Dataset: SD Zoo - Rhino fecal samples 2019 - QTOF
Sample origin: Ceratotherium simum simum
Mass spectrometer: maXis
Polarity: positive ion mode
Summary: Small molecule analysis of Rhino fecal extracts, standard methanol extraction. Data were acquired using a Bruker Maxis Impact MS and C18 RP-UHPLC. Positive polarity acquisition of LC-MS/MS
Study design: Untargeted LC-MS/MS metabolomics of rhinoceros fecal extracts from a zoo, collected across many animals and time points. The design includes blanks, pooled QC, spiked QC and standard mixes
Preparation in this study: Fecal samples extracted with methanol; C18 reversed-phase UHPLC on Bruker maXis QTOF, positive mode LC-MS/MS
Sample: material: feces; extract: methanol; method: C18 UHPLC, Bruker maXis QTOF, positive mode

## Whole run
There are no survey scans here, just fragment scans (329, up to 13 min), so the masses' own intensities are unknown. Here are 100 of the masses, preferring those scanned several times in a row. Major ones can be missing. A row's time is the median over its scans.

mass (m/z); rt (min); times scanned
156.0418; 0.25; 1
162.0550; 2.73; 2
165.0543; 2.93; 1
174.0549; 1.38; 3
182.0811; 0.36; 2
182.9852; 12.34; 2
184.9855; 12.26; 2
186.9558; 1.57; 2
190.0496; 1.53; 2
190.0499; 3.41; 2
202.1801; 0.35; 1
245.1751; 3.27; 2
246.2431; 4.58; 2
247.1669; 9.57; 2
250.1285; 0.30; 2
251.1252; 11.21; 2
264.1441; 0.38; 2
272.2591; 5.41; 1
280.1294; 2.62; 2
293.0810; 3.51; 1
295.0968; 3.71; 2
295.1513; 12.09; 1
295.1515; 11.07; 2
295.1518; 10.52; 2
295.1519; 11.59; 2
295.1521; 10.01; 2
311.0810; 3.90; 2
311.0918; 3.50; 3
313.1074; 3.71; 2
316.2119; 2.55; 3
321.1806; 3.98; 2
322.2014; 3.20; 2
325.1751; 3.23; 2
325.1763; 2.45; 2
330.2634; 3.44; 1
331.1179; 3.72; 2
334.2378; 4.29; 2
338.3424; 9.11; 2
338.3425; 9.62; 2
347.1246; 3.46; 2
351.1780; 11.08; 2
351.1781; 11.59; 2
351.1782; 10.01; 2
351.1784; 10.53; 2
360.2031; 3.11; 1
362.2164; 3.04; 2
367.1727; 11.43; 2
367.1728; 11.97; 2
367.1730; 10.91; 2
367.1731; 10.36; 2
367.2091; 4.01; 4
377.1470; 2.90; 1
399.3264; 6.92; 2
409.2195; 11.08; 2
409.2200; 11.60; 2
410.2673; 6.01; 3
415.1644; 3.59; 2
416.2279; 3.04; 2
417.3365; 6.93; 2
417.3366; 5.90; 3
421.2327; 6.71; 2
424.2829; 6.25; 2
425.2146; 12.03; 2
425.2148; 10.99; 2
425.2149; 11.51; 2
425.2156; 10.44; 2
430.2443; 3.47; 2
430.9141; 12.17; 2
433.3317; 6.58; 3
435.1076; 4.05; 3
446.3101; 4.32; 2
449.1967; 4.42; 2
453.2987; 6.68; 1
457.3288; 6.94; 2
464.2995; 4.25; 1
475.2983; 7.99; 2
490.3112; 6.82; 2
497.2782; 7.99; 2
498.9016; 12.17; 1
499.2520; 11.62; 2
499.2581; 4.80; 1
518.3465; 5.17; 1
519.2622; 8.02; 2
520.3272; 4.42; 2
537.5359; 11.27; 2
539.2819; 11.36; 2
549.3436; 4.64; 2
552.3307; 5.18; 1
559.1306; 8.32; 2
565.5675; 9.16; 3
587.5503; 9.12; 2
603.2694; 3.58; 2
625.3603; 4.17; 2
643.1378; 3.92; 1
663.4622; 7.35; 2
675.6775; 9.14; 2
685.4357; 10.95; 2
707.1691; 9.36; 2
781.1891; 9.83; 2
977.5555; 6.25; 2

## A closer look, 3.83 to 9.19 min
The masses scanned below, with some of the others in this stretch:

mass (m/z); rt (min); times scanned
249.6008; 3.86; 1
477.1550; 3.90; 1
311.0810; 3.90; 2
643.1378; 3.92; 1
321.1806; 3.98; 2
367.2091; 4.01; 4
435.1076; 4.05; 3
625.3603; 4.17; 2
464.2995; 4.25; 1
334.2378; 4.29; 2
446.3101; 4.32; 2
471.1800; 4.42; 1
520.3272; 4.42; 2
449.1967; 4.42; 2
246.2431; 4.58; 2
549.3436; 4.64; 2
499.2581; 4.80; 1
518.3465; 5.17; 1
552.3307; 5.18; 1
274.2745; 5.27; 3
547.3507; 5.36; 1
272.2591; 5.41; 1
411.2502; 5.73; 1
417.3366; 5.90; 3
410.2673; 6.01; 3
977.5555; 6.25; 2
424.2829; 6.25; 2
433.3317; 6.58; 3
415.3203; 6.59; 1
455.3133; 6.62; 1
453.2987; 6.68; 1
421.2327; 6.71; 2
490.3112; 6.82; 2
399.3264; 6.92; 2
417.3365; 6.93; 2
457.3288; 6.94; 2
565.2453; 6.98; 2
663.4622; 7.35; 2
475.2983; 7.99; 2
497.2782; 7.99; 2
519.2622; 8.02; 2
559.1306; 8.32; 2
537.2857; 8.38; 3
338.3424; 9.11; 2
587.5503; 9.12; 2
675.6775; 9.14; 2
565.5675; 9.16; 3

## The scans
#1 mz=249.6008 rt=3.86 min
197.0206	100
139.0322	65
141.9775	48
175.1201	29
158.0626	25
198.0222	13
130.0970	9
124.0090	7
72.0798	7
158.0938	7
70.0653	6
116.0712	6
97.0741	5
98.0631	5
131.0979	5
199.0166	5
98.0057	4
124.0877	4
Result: Not annotated.

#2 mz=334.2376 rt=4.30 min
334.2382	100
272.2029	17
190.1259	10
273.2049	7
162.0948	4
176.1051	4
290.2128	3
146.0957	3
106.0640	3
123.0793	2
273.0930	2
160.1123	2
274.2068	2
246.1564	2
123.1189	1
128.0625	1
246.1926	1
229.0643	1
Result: Composition C20H32NO3+; not identified further. This scan alone may not settle the call.

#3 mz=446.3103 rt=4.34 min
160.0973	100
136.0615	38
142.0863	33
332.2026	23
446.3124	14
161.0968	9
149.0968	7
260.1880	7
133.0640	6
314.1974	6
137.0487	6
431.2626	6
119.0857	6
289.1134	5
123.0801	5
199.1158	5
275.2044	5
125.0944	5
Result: Fragments with one fitting formula: 160.0973 C7H14NO3+, 142.0863 C7H12NO2+, 119.0857 C9H11+.

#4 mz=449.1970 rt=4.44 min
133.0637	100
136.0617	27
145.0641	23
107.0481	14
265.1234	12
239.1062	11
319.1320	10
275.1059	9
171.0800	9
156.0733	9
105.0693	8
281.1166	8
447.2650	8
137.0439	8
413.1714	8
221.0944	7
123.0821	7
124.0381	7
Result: Composition C27H29O6+; not identified further. This scan alone may not settle the call.

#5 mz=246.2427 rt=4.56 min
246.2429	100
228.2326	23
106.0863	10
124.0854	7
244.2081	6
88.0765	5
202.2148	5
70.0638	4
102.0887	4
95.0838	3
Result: Composition C14H32NO2+; not identified further. This scan alone may not settle the call.
Peak formulas, by exact mass:
228.2326: C14H30NO+ loss of H2O
246.2429: C14H32NO2+ (precursor)

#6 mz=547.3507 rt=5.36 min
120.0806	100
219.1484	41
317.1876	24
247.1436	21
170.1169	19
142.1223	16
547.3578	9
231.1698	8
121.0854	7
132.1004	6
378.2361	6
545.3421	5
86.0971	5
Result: Fragments with one fitting formula: 120.0806 C8H10N+. Often a marker: 120.0806 (phenylalanine immonium); isomers are possible. Tentative formulas, best first: C27H52N2O7P+ 0.30.

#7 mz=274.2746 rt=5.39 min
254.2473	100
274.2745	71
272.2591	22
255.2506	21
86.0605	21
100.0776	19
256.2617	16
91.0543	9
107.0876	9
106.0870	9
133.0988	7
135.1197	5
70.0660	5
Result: Composition C16H36NO2+; not identified further.

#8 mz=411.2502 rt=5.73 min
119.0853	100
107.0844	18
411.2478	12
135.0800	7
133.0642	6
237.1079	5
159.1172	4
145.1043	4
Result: Fragments with one fitting formula: 119.0853 C9H11+. Tentative formulas, best first: C24H36NaO4+ 0.09.

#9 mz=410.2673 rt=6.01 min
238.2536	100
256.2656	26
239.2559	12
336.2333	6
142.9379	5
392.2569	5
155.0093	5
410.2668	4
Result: C19H41NO6P+; most likely C19H40NO6P as [M+H]+. No structure assigned. This scan alone may not settle the call.
Peak formulas, by exact mass:
155.0093: C3H8O5P+
238.2536: C16H32N+
392.2569: C19H39NO5P+ loss of H2O
410.2668: C19H41NO6P+ (precursor)

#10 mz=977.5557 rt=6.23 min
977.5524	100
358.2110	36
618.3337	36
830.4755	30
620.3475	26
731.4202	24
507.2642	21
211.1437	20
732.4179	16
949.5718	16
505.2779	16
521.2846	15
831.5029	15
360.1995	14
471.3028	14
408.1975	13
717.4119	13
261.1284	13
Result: C51H77N8O9S+; most likely C51H76N8O9S as [M+H]+. No structure assigned.
Peak formulas, by exact mass:
261.1284: C19H17O+
977.5524: C51H77N8O9S+ (precursor)
Possible structures for C51H76N8O9S [M+H]+ (probability):
CCC(C)C1N=C(O)C(Cc2ccccc2)N=C(O)C(CC(C)C)N=C(O)C2CCCN2C(=O)C(Cc2ccccc2)N=C(O)C(C(C)C)N=C(O)C(CC(C)C)N=C(O)C(CC[S+](C)[O-])N=C1O 0.39
Cyclolinopeptide E, CCC(C)C1NC(=O)C(Cc2ccccc2)NC(=O)C(C(C)CC)NC(=O)C2CCCN2C(=O)C(Cc2ccccc2)NC(=O)C(C(C)C)NC(=O)C(C(C)CC)NC(=O)C(CC[S+](C)[O-])NC1=O 0.10
something else 0.51

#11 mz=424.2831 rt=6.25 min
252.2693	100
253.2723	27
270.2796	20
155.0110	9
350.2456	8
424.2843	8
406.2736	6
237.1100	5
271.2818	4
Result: Tentative composition C20H43NO6P+. This scan alone may not settle the call.
Peak formulas, by exact mass:
155.0110: C3H8O5P+
252.2693: C17H34N+
270.2796: C17H36NO+
350.2456: C17H37NO4P+ loss of C3H6O2
424.2843: C20H43NO6P+ (precursor)

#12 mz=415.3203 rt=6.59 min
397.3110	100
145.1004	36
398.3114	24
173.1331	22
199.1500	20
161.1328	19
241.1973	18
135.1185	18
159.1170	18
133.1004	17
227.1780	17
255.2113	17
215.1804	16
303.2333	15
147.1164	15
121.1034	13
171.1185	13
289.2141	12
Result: Likely trihydroxycholestanoic acid, CC(CCCC(C)C1CCC2C3C(O)CC4CC(O)CCC4(C)C3CC(O)C12C)C(=O)O or a close isomer (C27H46O5, [M+H-2H2O]+). Likely class: Steroids and steroid derivatives.
Peak formulas, by exact mass:
133.1004: C10H13+
145.1004: C11H13+
147.1164: C11H15+
159.1170: C12H15+
161.1328: C12H17+
173.1331: C13H17+
255.2113: C19H27+
397.3110: C27H41O2+ loss of H2O
Possible structures for C27H46O5 [M+H-2H2O]+ (probability):
trihydroxycholestanoic acid, CC(CCCC(C)C1CCC2C3C(O)CC4CC(O)CCC4(C)C3CC(O)C12C)C(=O)O 0.20
CC(CCCC(C)C1CC(O)C2C3C(O)CC4CC(O)CCC4(C)C3CCC12C)C(=O)O 0.06
CCC1C(O)C2C(CC(O)C3(C)C(C(C)CC(C)C(=O)O)CCC23)C2(C)CCC(O)CC12 0.04
something else 0.70

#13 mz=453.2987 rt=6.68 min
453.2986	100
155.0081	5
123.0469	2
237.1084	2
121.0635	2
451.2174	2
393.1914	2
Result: Composition C27H42NaO4+; not identified further. Another ion of the same compound would help confirm this.

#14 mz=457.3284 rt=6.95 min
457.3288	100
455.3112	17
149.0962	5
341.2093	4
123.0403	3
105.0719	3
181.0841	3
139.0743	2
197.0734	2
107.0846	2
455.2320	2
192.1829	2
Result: Fragments with one fitting formula: 149.0962 C10H13O+, 107.0846 C8H11+.

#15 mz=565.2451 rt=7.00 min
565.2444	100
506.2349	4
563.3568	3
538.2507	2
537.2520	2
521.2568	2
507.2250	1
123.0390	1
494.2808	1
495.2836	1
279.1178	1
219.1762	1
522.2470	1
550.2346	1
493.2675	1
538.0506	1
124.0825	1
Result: Tentative composition C33H33N4O5+. This scan alone may not settle the call.

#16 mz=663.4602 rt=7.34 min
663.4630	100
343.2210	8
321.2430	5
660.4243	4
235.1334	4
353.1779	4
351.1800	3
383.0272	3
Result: Tentative composition C40H64NaO6+.

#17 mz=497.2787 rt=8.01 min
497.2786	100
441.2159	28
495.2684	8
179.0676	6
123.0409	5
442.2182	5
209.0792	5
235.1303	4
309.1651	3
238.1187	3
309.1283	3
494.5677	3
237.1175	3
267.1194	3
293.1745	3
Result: Tentatively Cc1c(C)c(S(=O)(=O)NC(N)=NCCCC(N)C(=O)OC(C)(C)C)c(C)c2c1OC(C)(C)CC2 (C24H40N4O5S, [M+H]+). This scan alone may not settle the call.
Peak formulas, by exact mass:
123.0409: C2H7N2O4+
209.0792: C9H11N3O3+•
235.1303: C12H17N3O2+•
237.1175: C11H17N4S+
238.1187: C11H16N3O3+
267.1194: C18H19S+
293.1745: C17H25O4+
441.2159: C20H33N4O5S+ loss of C4H8
497.2786: C24H41N4O5S+ (precursor)
Possible structures for C24H40N4O5S [M+H]+ (probability):
Cc1c(C)c(S(=O)(=O)NC(N)=NCCCC(N)C(=O)OC(C)(C)C)c(C)c2c1OC(C)(C)CC2 0.53
something else 0.47

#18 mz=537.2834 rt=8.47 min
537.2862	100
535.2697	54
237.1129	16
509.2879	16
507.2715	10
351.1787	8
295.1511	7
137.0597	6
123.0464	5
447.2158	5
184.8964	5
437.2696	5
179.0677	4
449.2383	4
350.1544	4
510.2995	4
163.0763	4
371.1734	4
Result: Tentative composition C33H37N4O3+. This scan alone may not settle the call.

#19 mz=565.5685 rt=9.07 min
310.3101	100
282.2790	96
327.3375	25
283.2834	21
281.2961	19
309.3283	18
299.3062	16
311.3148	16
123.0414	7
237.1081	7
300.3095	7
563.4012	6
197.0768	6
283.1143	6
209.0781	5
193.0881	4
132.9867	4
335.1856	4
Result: Likely N-[2-(hexadecanoylamino)ethyl]octadecanamide, CCCCCCCCCCCCCCCCCC(=O)NCCNC(=O)CCCCCCCCCCCCCCC or a close isomer (C36H72N2O2, [M+H]+). Likely class: Fatty Acyls. This scan alone may not settle the call.
Peak formulas, by exact mass:
281.2961: C18H37N2+
282.2790: C18H36NO+
299.3062: C18H39N2O+
310.3101: C20H40NO+
327.3375: C20H43N2O+

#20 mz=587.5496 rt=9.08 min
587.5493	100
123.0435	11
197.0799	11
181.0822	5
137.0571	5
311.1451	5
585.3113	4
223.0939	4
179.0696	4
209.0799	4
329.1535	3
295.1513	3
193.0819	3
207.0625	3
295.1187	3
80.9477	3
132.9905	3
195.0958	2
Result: Appears at about the same time as scan 19, and together they fit one molecule, C36H72N2O2, as [M+H]+ there and [M+Na]+ here. So this ion is probably C36H72N2NaO2+.

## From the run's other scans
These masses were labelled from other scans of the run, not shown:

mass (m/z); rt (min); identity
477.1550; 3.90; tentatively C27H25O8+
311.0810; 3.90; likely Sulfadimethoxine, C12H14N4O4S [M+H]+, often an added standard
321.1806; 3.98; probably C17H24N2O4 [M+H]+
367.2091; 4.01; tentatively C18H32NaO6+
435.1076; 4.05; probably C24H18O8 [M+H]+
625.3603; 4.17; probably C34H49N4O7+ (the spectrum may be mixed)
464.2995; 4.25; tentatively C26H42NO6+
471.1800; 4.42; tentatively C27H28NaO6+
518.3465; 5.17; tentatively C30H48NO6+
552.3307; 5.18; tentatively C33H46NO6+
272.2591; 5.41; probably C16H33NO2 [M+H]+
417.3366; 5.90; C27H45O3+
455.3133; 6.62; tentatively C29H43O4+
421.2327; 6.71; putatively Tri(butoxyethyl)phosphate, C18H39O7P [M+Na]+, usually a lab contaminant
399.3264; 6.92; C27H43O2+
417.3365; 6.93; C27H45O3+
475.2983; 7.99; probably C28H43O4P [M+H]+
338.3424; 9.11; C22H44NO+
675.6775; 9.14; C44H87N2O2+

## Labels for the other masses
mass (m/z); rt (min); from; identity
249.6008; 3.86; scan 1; no label
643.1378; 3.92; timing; probably [2M+Na]+ of the molecule that gives 311.0810 (likely Sulfadimethoxine), often an added standard
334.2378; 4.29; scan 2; probably C20H32NO3+
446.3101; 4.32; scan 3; no label
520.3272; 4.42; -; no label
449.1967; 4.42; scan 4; probably C27H29O6+
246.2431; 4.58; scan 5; probably C14H32NO2+
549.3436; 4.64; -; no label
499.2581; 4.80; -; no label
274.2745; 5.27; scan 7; probably C16H36NO2+
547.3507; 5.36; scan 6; no label
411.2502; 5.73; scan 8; no label
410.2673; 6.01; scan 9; probably C19H40NO6P [M+H]+
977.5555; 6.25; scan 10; probably C51H76N8O9S [M+H]+
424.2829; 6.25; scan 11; tentatively C20H43NO6P+
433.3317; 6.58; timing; probably [M+H-H2O]+ of the molecule that gives 415.3203 (likely trihydroxycholestanoic acid or an isomer)
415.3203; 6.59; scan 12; likely trihydroxycholestanoic acid or an isomer, C27H46O5 [M+H-2H2O]+
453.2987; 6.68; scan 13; probably C27H42NaO4+
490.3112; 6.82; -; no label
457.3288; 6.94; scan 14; no label
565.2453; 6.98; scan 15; tentatively C33H33N4O5+
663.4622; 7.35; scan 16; tentatively C40H64NaO6+
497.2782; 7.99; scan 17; tentatively Cc1c(C)c(S(=O)(=O)NC(N)=NCCCC(N)C(=O)OC(C)(C)C)c(C)c2c1OC(C)(C)CC2, C24H40N4O5S [M+H]+
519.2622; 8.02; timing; probably [M+Na]+ of the molecule that gives 497.2782 (C24H40N4O5S)
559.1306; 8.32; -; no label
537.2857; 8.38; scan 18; tentatively C33H37N4O3+
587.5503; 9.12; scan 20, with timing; probably [M+Na]+ of the molecule that gives 565.5675 (likely N-[2-(hexadecanoylamino)ethyl]octadecanamide or an isomer), usually a lab contaminant
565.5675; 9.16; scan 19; likely N-[2-(hexadecanoylamino)ethyl]octadecanamide or an isomer, C36H72N2O2 [M+H]+, usually a lab contaminant

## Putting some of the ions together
- At 3.90 min, 2 masses probably come from one molecule, likely Sulfadimethoxine (C12H14N4O4S), often an added standard: 311.0810 [M+H]+ and 643.1378 [2M+Na]+.
- At 6.59 min, 2 masses probably come from one molecule, likely trihydroxycholestanoic acid or an isomer (C27H46O5): 415.3203 [M+H-2H2O]+ and 433.3317 [M+H-H2O]+.
- At 7.99 min, 2 masses probably come from one molecule, tentatively Cc1c(C)c(S(=O)(=O)NC(N)=NCCCC(N)C(=O)OC(C)(C)C)c(C)c2c1OC(C)(C)CC2 (C24H40N4O5S): 497.2782 [M+H]+ and 519.2622 [M+Na]+.
- At 9.16 min, 2 masses probably come from one molecule, likely N-[2-(hexadecanoylamino)ethyl]octadecanamide or an isomer (C36H72N2O2), usually a lab contaminant: 565.5675 [M+H]+ and 587.5503 [M+Na]+.